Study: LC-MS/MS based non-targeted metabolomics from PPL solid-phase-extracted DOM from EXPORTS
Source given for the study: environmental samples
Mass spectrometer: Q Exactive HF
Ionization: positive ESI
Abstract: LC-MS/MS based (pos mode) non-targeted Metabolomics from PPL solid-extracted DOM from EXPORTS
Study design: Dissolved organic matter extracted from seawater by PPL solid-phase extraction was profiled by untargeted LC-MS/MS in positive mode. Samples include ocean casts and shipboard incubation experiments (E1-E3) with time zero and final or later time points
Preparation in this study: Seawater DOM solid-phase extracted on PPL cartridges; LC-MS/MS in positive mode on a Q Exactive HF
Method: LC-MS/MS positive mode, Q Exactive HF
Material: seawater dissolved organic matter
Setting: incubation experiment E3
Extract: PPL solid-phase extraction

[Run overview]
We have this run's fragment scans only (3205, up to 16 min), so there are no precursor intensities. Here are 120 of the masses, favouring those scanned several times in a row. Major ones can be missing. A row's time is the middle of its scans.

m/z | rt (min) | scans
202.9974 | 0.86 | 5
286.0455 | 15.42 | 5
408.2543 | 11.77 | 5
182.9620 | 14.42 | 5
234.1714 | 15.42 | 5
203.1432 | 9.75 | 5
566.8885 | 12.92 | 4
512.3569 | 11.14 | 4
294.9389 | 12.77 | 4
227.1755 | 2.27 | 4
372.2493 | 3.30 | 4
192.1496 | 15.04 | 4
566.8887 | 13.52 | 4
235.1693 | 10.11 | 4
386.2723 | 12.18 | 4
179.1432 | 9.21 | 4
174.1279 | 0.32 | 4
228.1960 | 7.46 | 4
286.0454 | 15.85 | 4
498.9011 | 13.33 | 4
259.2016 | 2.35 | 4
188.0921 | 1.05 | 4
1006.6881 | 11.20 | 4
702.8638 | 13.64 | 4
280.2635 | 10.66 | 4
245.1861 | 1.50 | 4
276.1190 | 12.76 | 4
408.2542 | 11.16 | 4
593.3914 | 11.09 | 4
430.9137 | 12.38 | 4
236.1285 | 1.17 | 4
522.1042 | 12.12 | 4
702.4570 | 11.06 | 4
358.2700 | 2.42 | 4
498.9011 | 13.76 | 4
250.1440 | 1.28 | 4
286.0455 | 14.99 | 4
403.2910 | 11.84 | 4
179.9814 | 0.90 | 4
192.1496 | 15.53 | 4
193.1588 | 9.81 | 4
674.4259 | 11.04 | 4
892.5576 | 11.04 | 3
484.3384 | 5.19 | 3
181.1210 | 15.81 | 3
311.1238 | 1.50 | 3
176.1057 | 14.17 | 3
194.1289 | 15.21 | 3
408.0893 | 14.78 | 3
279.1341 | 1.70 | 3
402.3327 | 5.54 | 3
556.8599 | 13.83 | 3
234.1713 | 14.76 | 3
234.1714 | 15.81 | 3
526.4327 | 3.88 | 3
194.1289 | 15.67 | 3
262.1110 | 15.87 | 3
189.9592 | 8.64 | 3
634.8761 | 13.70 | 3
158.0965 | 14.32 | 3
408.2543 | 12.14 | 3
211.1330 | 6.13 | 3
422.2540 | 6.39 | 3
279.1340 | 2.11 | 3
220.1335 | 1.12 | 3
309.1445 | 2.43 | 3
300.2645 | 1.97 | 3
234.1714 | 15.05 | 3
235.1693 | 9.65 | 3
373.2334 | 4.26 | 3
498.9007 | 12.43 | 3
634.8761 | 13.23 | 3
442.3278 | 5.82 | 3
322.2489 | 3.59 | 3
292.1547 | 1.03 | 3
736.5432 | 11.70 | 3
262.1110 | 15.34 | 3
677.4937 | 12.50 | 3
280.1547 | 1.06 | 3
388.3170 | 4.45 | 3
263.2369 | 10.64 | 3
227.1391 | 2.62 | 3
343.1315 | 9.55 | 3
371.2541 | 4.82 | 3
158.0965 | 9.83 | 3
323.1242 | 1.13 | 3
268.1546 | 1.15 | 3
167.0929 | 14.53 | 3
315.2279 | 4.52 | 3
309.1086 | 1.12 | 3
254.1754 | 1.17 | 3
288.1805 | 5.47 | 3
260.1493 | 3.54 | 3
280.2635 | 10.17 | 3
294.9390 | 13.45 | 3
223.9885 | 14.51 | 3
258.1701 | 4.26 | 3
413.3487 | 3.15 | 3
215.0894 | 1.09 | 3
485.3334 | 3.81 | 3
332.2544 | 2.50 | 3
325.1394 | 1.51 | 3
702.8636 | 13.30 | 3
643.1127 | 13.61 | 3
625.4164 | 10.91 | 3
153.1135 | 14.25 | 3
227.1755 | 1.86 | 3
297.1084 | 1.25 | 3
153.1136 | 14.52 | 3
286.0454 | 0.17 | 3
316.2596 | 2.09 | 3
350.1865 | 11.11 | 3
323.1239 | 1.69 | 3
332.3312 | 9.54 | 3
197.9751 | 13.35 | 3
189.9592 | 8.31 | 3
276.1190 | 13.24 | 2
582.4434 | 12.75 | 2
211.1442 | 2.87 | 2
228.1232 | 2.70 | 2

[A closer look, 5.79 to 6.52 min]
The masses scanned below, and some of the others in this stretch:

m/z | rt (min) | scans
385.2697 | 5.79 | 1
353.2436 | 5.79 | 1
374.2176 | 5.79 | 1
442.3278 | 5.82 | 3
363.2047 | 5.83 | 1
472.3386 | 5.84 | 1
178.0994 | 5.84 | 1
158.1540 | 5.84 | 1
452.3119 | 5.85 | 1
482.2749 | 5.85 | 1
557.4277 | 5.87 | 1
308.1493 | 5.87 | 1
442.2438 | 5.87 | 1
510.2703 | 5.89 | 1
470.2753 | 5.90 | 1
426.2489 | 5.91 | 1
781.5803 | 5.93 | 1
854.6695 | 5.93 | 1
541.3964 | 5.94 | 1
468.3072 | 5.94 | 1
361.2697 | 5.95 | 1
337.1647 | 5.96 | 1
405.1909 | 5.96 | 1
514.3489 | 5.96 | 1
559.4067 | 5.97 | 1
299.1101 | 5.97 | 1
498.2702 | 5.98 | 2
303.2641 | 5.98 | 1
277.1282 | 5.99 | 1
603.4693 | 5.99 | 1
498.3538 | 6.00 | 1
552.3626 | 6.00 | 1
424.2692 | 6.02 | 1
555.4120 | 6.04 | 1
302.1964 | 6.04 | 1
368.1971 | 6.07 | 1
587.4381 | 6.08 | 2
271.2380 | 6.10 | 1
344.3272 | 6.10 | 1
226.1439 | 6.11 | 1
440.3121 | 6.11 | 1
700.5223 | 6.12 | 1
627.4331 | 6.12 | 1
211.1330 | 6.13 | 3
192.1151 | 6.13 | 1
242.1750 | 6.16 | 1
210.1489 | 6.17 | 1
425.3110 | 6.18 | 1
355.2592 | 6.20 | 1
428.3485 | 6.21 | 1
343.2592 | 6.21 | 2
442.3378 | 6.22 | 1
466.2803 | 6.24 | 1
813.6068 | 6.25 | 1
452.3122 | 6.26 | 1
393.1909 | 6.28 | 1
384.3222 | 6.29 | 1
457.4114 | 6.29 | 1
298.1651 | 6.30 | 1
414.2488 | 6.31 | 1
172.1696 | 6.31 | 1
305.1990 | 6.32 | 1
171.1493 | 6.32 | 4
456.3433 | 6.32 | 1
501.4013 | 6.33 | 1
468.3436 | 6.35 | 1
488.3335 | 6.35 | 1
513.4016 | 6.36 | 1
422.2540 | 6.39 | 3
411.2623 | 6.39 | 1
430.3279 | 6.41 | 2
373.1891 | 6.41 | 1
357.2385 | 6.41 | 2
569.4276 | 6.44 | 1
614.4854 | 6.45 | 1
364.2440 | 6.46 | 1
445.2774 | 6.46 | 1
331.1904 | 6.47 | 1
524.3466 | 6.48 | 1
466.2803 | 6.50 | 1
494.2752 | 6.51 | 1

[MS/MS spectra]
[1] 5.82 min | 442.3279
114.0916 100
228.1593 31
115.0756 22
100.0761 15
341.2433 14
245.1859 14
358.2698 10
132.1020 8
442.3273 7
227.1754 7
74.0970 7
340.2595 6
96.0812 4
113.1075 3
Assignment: Tentative composition C23H44N3O5+. Estimated probability 0.63.
Assigned peaks: 74.0970: C4H12N+; 96.0812: C6H10N+; 100.0761: C5H10NO+; 114.0916: C6H12NO+; 115.0756: C6H11O2+; 132.1020: C6H14NO2+; 227.1754: C12H23N2O2+; 228.1593: C12H22NO3+; 245.1859: C12H25N2O3+ (loss of C11H19NO2); 442.3273: precursor

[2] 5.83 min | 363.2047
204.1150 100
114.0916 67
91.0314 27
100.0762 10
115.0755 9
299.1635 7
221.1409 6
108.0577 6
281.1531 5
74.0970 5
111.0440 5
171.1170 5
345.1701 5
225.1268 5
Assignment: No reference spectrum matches. No confident formula. By mass alone: 171.1170 C13H15+, 115.0755 C6H11O2+, 114.0916 C6H12NO+, 111.0440 C6H7O2+, 100.0762 C5H10NO+, 74.0970 C4H12N+.

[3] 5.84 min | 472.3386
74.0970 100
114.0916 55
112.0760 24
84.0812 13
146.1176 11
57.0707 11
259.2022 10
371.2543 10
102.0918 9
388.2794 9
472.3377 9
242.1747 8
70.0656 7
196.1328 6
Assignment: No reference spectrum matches. No confident formula. By mass alone: 146.1176 C7H16NO2+, 114.0916 C6H12NO+, 112.0760 C6H10NO+, 102.0918 C5H12NO+, 84.0812 C5H10N+, 74.0970 C4H12N+, 70.0656 C4H8N+.

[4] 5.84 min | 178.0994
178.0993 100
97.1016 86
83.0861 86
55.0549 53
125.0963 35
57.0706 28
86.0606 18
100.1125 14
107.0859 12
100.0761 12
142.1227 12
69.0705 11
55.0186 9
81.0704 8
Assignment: C8H17ClNO+; most likely C8H16ClNO as [M+H]+. No structure assigned. Estimated probability 0.89.
Possible structures for C8H16ClNO [M+H]+ (probability): 8-chlorooctanamide, NC(=O)CCCCCCCCl (0.34); 3-chlorooctanamide, CCCCCC(Cl)CC(N)=O (0.06); something else (0.60)
Assigned peaks: 55.0186: C3H3O+; 55.0549: C4H7+ (loss of C4H10ClNO); 57.0706: C4H9+ (loss of C4H8ClNO); 69.0705: C5H9+ (loss of C3H8ClNO); 81.0704: C6H9+; 83.0861: C6H11+ (loss of C2H6ClNO); 86.0606: C4H8NO+ (loss of C4H9Cl); 97.1016: C7H13+ (loss of CH4ClNO); 100.0761: C5H10NO+ (loss of C3H7Cl); 100.1125: C6H14N+ (loss of C2H3ClO); 142.1227: C8H16NO+ (loss of HCl); 178.0993: precursor

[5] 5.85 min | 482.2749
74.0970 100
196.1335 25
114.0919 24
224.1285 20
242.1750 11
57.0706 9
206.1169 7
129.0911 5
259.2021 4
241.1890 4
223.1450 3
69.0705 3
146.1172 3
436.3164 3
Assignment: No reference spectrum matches. No confident formula. By mass alone: 114.0919 C6H12NO+, 74.0970 C4H12N+, 57.0706 C4H9+.

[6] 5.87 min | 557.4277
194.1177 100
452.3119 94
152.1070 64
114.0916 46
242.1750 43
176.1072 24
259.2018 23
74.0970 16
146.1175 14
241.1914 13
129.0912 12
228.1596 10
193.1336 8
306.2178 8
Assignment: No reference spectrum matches. No confident formula. By mass alone: 152.1070 C9H14NO+, 129.0912 C7H13O2+, 114.0916 C6H12NO+, 74.0970 C4H12N+.

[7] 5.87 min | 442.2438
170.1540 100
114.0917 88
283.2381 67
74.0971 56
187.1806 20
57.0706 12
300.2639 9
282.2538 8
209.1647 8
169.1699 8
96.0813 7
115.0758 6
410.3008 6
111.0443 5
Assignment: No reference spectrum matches. No confident formula. By mass alone: 170.1540 C10H20NO+, 115.0758 C6H11O2+, 114.0917 C6H12NO+, 96.0813 C6H10N+, 74.0971 C4H12N+.

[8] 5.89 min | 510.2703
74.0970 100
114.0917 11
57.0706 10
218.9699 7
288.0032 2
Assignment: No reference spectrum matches. No confident formula. By mass alone: 114.0917 C6H12NO+, 74.0970 C4H12N+, 57.0706 C4H9+.

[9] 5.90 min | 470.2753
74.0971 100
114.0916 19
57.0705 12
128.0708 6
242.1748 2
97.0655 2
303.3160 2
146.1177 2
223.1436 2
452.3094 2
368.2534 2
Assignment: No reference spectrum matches. Candidate ion formulas, none certain: C24H40NO8+ 0.76. By mass alone: 128.0708 C6H10NO2+, 114.0916 C6H12NO+, 74.0971 C4H12N+, 57.0705 C4H9+.

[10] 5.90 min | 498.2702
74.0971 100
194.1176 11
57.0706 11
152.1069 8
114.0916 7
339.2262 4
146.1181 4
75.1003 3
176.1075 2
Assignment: Tentative composition C25H40NO9+. This ion alone may not settle the call. Estimated probability 0.73.
Assigned peaks: 57.0706: C4H9+; 74.0971: C4H12N+; 114.0916: C6H12NO+; 152.1069: C9H14NO+; 194.1176: C11H16NO2+

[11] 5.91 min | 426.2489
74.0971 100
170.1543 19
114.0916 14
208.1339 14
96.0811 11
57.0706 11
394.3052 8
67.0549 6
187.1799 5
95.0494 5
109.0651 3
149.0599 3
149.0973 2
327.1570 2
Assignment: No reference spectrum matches. Candidate ion formulas, none certain: C22H36NO7+ 0.79. Under C22H36NO7+: fragment formulas: 208.1339 C12H18NO2+, 170.1543 C10H20NO+, 95.0494 C6H7O+, 67.0549 C5H7+, 57.0706 C4H9+.

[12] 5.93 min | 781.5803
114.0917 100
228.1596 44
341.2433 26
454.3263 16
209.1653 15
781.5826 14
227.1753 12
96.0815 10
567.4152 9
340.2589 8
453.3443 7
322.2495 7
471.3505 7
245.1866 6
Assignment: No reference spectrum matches. No confident formula. By mass alone: 114.0917 C6H12NO+, 96.0815 C6H10N+.

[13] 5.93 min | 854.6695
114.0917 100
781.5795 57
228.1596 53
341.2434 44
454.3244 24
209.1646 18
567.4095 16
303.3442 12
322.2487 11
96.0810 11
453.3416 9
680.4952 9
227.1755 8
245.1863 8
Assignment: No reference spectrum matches. No confident formula. By mass alone: 114.0917 C6H12NO+, 96.0810 C6H10N+.

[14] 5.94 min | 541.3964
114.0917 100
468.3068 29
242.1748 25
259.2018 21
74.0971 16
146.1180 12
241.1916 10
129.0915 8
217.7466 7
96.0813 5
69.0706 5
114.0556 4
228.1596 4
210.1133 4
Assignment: Tentative composition C28H53N4O6+. Estimated probability 0.58.
Assigned peaks: 69.0706: C5H9+; 74.0971: C4H12N+; 96.0813: C6H10N+; 114.0556: C5H8NO2+; 114.0917: C6H12NO+; 129.0915: C7H13O2+; 146.1180: C7H16NO2+; 228.1596: C12H22NO3+; 241.1916: C13H25N2O2+; 259.2018: C13H27N2O3+

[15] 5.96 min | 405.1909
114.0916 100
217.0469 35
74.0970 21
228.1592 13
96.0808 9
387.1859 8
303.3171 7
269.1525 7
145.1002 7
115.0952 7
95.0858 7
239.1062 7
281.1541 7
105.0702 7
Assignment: Ion formula C22H29O7+; adduct and structure open. A better scan would help confirm this. Much of the strong signal is not assigned to this ion.

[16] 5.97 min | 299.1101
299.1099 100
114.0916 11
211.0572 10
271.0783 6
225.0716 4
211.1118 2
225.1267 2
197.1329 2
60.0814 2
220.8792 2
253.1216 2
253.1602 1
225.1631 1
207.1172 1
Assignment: Tentative composition C12H20NaO7+.

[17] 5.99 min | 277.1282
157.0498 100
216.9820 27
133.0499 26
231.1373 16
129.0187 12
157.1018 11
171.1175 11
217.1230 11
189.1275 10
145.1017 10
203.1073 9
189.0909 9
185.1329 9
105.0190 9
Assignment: [M+H]+ of C12H20O7; best candidate, uncertain: Triethyl citrate, CCOC(=O)CC(O)(CC(=O)OCC)C(=O)OCC. Estimated probability 0.61.
Possible structures for C12H20O7 [M+H]+ (probability): Triethyl citrate, CCOC(=O)CC(O)(CC(=O)OCC)C(=O)OCC (0.61); something else (0.39)
Assigned peaks: 105.0190: C3H5O4+ (loss of C9H16O3); 129.0187: C5H5O4+ (loss of C7H16O3); 133.0499: C5H9O4+ (loss of C7H12O3); 145.1017: C11H13+; 157.0498: C7H9O4+ (loss of C5H12O3)

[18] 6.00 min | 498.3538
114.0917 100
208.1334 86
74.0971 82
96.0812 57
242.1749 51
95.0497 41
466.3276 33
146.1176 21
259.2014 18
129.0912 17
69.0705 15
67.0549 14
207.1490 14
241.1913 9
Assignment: C26H48N3O6+; most likely C26H47N3O6 as [M+H]+. No structure assigned. Estimated probability 0.93. Likely class: Fatty Acyls.
Assigned peaks: 67.0549: C5H7+; 69.0705: C5H9+; 74.0971: C4H12N+; 95.0497: C6H7O+; 96.0812: C6H10N+; 114.0917: C6H12NO+; 129.0912: C7H13O2+; 146.1176: C7H16NO2+; 207.1490: C12H19N2O+; 208.1334: C12H18NO2+; 241.1913: C13H25N2O2+; 242.1749: C13H24NO3+

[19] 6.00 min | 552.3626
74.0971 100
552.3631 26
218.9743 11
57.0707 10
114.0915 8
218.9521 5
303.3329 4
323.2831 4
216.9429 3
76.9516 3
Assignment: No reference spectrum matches. No confident formula. By mass alone: 114.0915 C6H12NO+, 74.0971 C4H12N+.

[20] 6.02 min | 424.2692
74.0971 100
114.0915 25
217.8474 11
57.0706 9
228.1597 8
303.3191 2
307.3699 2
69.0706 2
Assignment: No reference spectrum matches. Candidate ion formulas, none certain: C23H38NO6+ 0.76. Under C23H38NO6+: fragments: 228.1597 C12H22NO3+, 114.0915 C6H12NO+, 74.0971 C4H12N+, 57.0706 C4H9+.

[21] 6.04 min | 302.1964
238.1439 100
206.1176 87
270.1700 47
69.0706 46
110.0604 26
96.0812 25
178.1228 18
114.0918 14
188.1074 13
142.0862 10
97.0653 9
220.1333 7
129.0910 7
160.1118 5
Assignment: C15H28NO5+; most likely C15H27NO5 as [M+H]+. No structure assigned. Estimated probability 0.93.
Assigned peaks: 69.0706: C5H9+; 96.0812: C6H10N+; 97.0653: C6H9O+; 110.0604: C6H8NO+ (loss of C9H20O4); 114.0918: C6H12NO+ (loss of C9H16O4); 129.0910: C7H13O2+ (loss of C8H15NO3); 142.0862: C7H12NO2+ (loss of C8H16O3); 160.1118: C11H14N+; 188.1074: C12H14NO+; 206.1176: C12H16NO2+; 220.1333: C13H18NO2+; 238.1439: C13H20NO3+; 270.1700: C14H24NO4+ (loss of CH4O)

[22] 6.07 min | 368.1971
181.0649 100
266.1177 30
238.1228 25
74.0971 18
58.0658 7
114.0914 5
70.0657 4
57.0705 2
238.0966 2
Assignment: Tentative composition C21H26N3O3+. Estimated probability 0.80.
Assigned peaks: 58.0658: C3H8N+; 70.0657: C4H8N+; 74.0971: C4H12N+; 114.0914: C6H12NO+; 181.0649: C13H9O+ (loss of C8H17N3O2); 238.1228: C16H16NO+ (loss of C5H10N2O2); 266.1177: C17H16NO2+ (loss of C4H10N2O)

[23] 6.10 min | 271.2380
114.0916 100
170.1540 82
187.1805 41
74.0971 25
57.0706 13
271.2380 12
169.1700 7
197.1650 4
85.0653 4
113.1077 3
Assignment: Ion formula C15H31N2O2+; adduct and structure open. Estimated probability 1.00. Likely class: Fatty Acyls.
Assigned peaks: 57.0706: C4H9+; 74.0971: C4H12N+ (loss of C11H19NO2); 114.0916: C6H12NO+ (loss of C9H19NO); 169.1700: C10H21N2+ (loss of C5H10O2); 170.1540: C10H20NO+ (loss of C5H11NO); 187.1805: C10H23N2O+ (loss of C5H8O); 197.1650: C11H21N2O+ (loss of C4H10O); 271.2380: precursor

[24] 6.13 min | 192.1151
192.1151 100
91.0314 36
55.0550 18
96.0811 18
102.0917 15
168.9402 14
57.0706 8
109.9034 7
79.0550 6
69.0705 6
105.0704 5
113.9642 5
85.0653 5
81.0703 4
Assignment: C9H19ClNO+; most likely C9H18ClNO as [M+H]+. No structure assigned. Estimated probability 0.95.
Possible structures for C9H18ClNO [M+H]+ (probability): N-(4-chlorobutyl)pentanamide, CCCCC(=O)NCCCCCl (0.43); N-(4-chlorobutyl)-3-methylbutanamide, CC(C)CC(=O)NCCCCCl (0.18); something else (0.39)
Assigned peaks: 55.0550: C4H7+ (loss of C5H12ClNO); 57.0706: C4H9+ (loss of C5H10ClNO); 69.0705: C5H9+ (loss of C4H10ClNO); 79.0550: C6H7+; 81.0703: C6H9+; 85.0653: C5H9O+ (loss of C4H10ClN); 91.0314: C4H8Cl+ (loss of C5H11NO); 96.0811: C6H10N+; 102.0917: C5H12NO+ (loss of C4H7Cl); 192.1151: precursor

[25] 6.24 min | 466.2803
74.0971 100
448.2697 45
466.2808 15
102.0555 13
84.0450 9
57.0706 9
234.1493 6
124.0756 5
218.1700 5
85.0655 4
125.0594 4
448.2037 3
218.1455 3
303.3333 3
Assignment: Tentative composition C25H40NO7+. Estimated probability 0.67.
Assigned peaks: 57.0706: C4H9+; 74.0971: C4H12N+; 84.0450: C4H6NO+; 85.0655: C5H9O+; 102.0555: C4H8NO2+; 124.0756: C7H10NO+; 234.1493: C14H20NO2+; 448.2697: C25H38NO6+ (loss of H2O); 466.2808: precursor

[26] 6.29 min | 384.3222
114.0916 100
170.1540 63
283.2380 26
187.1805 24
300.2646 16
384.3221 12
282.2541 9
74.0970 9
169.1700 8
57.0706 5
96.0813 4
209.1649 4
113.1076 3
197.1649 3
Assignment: C21H42N3O3+; most likely C21H41N3O3 as [M+H]+. No structure assigned. Estimated probability 0.99. Likely class: Fatty Acyls.
Assigned peaks: 57.0706: C4H9+; 74.0970: C4H12N+; 96.0813: C6H10N+; 114.0916: C6H12NO+; 169.1700: C10H21N2+; 170.1540: C10H20NO+; 187.1805: C10H23N2O+ (loss of C11H19NO2); 209.1649: C12H21N2O+ (loss of C9H21NO2); 282.2541: C16H32N3O+ (loss of C5H10O2); 283.2380: C16H31N2O2+ (loss of C5H11NO); 384.3221: precursor

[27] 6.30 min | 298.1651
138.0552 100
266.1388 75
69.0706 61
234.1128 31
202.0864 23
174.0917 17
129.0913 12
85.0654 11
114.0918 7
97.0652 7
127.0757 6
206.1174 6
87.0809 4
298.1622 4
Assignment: C15H24NO5+; most likely C15H23NO5 as [M+H]+. No structure assigned. Estimated probability 0.74.
Assigned peaks: 69.0706: C5H9+; 85.0654: C5H9O+; 97.0652: C6H9O+; 114.0918: C6H12NO+ (loss of C9H12O4); 127.0757: C7H11O2+ (loss of C8H13NO3); 129.0913: C7H13O2+ (loss of C8H11NO3); 138.0552: C7H8NO2+ (loss of C8H16O3); 202.0864: C12H12NO2+; 206.1174: C12H16NO2+ (loss of C3H8O3); 234.1128: C13H16NO3+; 266.1388: C14H20NO4+ (loss of CH4O)

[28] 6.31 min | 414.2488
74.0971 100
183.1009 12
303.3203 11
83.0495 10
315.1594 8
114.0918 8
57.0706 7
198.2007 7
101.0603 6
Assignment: Ion formula C21H36NO7+; adduct and structure open. A better scan would help confirm this. Estimated probability 0.97.
Assigned peaks: 57.0706: C4H9+; 74.0971: C4H12N+; 83.0495: C5H7O+; 101.0603: C5H9O2+; 114.0918: C6H12NO+; 315.1594: C19H23O4+

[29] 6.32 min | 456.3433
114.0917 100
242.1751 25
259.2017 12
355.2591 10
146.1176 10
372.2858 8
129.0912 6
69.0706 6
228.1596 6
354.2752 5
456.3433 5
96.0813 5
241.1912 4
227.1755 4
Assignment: C24H46N3O5+; most likely C24H45N3O5 as [M+H]+. No structure assigned. Estimated probability 0.98. Likely class: Fatty Acyls.
Assigned peaks: 69.0706: C5H9+; 96.0813: C6H10N+; 114.0917: C6H12NO+; 129.0912: C7H13O2+; 146.1176: C7H16NO2+; 227.1755: C12H23N2O2+; 228.1596: C12H22NO3+; 241.1912: C13H25N2O2+; 242.1751: C13H24NO3+; 259.2017: C13H27N2O3+ (loss of C11H19NO2); 354.2752: C19H36N3O3+ (loss of C5H10O2); 456.3433: precursor

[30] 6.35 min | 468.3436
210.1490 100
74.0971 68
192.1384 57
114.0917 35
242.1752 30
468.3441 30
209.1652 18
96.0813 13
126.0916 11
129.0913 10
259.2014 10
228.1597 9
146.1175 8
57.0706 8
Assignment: Tentative composition C25H46N3O5+. Estimated probability 0.89.
Assigned peaks: 57.0706: C4H9+; 74.0971: C4H12N+; 96.0813: C6H10N+; 114.0917: C6H12NO+; 126.0916: C7H12NO+; 129.0913: C7H13O2+; 146.1175: C7H16NO2+; 192.1384: C12H18NO+; 209.1652: C12H21N2O+; 210.1490: C12H20NO2+; 228.1597: C12H22NO3+; 242.1752: C13H24NO3+; 468.3441: precursor

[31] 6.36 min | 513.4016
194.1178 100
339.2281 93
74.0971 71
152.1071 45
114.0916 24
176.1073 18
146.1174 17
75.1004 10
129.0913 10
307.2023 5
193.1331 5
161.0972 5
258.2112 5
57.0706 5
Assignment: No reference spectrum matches. Candidate ion formulas, none certain: C27H53N4O5+ 0.20. By mass alone: 152.1071 C9H14NO+, 129.0913 C7H13O2+, 114.0916 C6H12NO+, 74.0971 C4H12N+.

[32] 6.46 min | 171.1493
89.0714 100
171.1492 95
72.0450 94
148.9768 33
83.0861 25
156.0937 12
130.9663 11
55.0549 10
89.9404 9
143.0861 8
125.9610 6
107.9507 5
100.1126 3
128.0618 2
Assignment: [M+H]+ of C9H18N2O; best candidate, uncertain: 3-Cyclohexyl-1,1-dimethylurea, CN(C)C(=O)NC1CCCCC1. Estimated probability 0.55.
Possible structures for C9H18N2O [M+H]+ (probability): 3-Cyclohexyl-1,1-dimethylurea, CN(C)C(=O)NC1CCCCC1 (0.55); something else (0.45)
Assigned peaks: 55.0549: C4H7+ (loss of C5H12N2O); 72.0450: C3H6NO+ (loss of C6H13N); 83.0861: C6H11+ (loss of C3H8N2O); 89.0714: C3H9N2O+ (loss of C6H10); 171.1492: precursor

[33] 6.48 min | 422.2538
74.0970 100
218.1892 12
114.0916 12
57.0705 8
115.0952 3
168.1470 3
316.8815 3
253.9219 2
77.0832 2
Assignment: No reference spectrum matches. Candidate ion formulas, none certain: C23H36NO6+ 0.64. By mass alone: 114.0916 C6H12NO+, 74.0970 C4H12N+, 57.0705 C4H9+.

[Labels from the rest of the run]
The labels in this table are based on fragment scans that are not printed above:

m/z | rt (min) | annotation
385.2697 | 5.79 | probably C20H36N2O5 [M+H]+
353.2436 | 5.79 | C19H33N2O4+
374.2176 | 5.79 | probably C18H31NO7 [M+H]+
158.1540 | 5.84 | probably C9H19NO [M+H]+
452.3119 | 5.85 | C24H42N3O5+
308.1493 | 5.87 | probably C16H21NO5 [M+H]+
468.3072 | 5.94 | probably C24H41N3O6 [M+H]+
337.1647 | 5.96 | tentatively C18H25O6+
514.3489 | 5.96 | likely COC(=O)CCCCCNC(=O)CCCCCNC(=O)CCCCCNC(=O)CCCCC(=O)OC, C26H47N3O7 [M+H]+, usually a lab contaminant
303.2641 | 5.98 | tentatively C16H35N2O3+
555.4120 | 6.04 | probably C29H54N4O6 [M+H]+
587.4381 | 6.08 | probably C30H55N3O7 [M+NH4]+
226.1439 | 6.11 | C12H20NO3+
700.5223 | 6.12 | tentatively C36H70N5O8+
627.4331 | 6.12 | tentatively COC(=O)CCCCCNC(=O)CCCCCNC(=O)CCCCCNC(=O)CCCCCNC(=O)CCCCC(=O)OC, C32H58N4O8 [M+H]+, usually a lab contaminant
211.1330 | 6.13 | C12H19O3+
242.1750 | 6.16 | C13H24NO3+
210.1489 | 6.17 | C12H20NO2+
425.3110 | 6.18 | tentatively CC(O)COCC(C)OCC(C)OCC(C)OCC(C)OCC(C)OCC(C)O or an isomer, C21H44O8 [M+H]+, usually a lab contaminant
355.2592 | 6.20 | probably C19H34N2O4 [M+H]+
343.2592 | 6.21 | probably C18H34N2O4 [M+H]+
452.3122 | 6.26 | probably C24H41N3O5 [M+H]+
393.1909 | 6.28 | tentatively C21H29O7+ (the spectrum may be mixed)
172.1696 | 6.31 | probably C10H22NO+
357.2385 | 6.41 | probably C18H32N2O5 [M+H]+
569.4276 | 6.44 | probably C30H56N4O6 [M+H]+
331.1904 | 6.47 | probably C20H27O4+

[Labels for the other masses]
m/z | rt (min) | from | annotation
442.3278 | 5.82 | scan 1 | tentatively C23H44N3O5+
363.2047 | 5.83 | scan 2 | unknown
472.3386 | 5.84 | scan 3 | unknown
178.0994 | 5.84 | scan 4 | probably C8H16ClNO [M+H]+
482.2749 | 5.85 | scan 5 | unknown
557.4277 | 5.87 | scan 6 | unknown
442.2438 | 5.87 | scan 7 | unknown
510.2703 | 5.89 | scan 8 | unknown
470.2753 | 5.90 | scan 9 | unknown
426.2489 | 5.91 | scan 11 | unknown
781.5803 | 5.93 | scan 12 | unknown
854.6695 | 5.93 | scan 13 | unknown
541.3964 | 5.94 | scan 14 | tentatively C28H53N4O6+
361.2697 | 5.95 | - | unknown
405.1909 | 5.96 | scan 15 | probably C22H29O7+ (the spectrum may be mixed)
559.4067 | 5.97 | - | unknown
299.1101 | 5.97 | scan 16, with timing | probably [M+Na]+ of the molecule that gives 277.1282 (tentatively Triethyl citrate), usually a lab contaminant
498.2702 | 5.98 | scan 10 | tentatively C25H40NO9+
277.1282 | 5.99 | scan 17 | tentatively Triethyl citrate, C12H20O7 [M+H]+, usually a lab contaminant
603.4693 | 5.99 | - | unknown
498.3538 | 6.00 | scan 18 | probably C26H47N3O6 [M+H]+
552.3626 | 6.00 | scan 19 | unknown
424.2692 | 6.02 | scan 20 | unknown
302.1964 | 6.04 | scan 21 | probably C15H27NO5 [M+H]+
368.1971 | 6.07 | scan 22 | tentatively C21H26N3O3+
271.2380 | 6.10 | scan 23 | C15H31N2O2+
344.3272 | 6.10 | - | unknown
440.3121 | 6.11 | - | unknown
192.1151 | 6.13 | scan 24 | probably C9H18ClNO [M+H]+
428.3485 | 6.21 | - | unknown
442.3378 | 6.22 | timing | probably [M+NH4]+ of the molecule that gives 425.3110 (tentatively CC(O)COCC(C)OCC(C)OCC(C)OCC(C)OCC(C)OCC(C)O or an isomer), usually a lab contaminant
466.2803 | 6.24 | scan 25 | tentatively C25H40NO7+
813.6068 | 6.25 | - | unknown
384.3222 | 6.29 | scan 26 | probably C21H41N3O3 [M+H]+
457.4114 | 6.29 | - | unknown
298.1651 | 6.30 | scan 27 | probably C15H23NO5 [M+H]+
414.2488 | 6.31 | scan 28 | probably C21H36NO7+
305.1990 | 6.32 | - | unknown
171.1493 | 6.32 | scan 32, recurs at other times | tentatively 3-Cyclohexyl-1,1-dimethylurea, C9H18N2O [M+H]+ (perhaps background, or a peak's tail)
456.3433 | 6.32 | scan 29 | probably C24H45N3O5 [M+H]+
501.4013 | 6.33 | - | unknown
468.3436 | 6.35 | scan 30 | tentatively C25H46N3O5+
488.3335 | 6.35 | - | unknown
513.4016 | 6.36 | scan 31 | unknown
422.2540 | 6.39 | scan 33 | unknown
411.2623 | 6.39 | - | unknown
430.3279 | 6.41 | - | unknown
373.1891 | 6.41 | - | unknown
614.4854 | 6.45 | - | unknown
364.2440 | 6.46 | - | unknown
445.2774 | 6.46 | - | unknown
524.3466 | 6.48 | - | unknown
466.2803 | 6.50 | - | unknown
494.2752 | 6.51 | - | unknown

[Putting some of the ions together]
- At 5.99 min, 2 masses probably come from one molecule, tentatively Triethyl citrate (C12H20O7), usually a lab contaminant: 277.1282 [M+H]+ and 299.1101 [M+Na]+.
- At 6.18 min, 2 masses probably come from one molecule, tentatively CC(O)COCC(C)OCC(C)OCC(C)OCC(C)OCC(C)OCC(C)O or an isomer (C21H44O8), usually a lab contaminant: 425.3110 [M+H]+ and 442.3378 [M+NH4]+.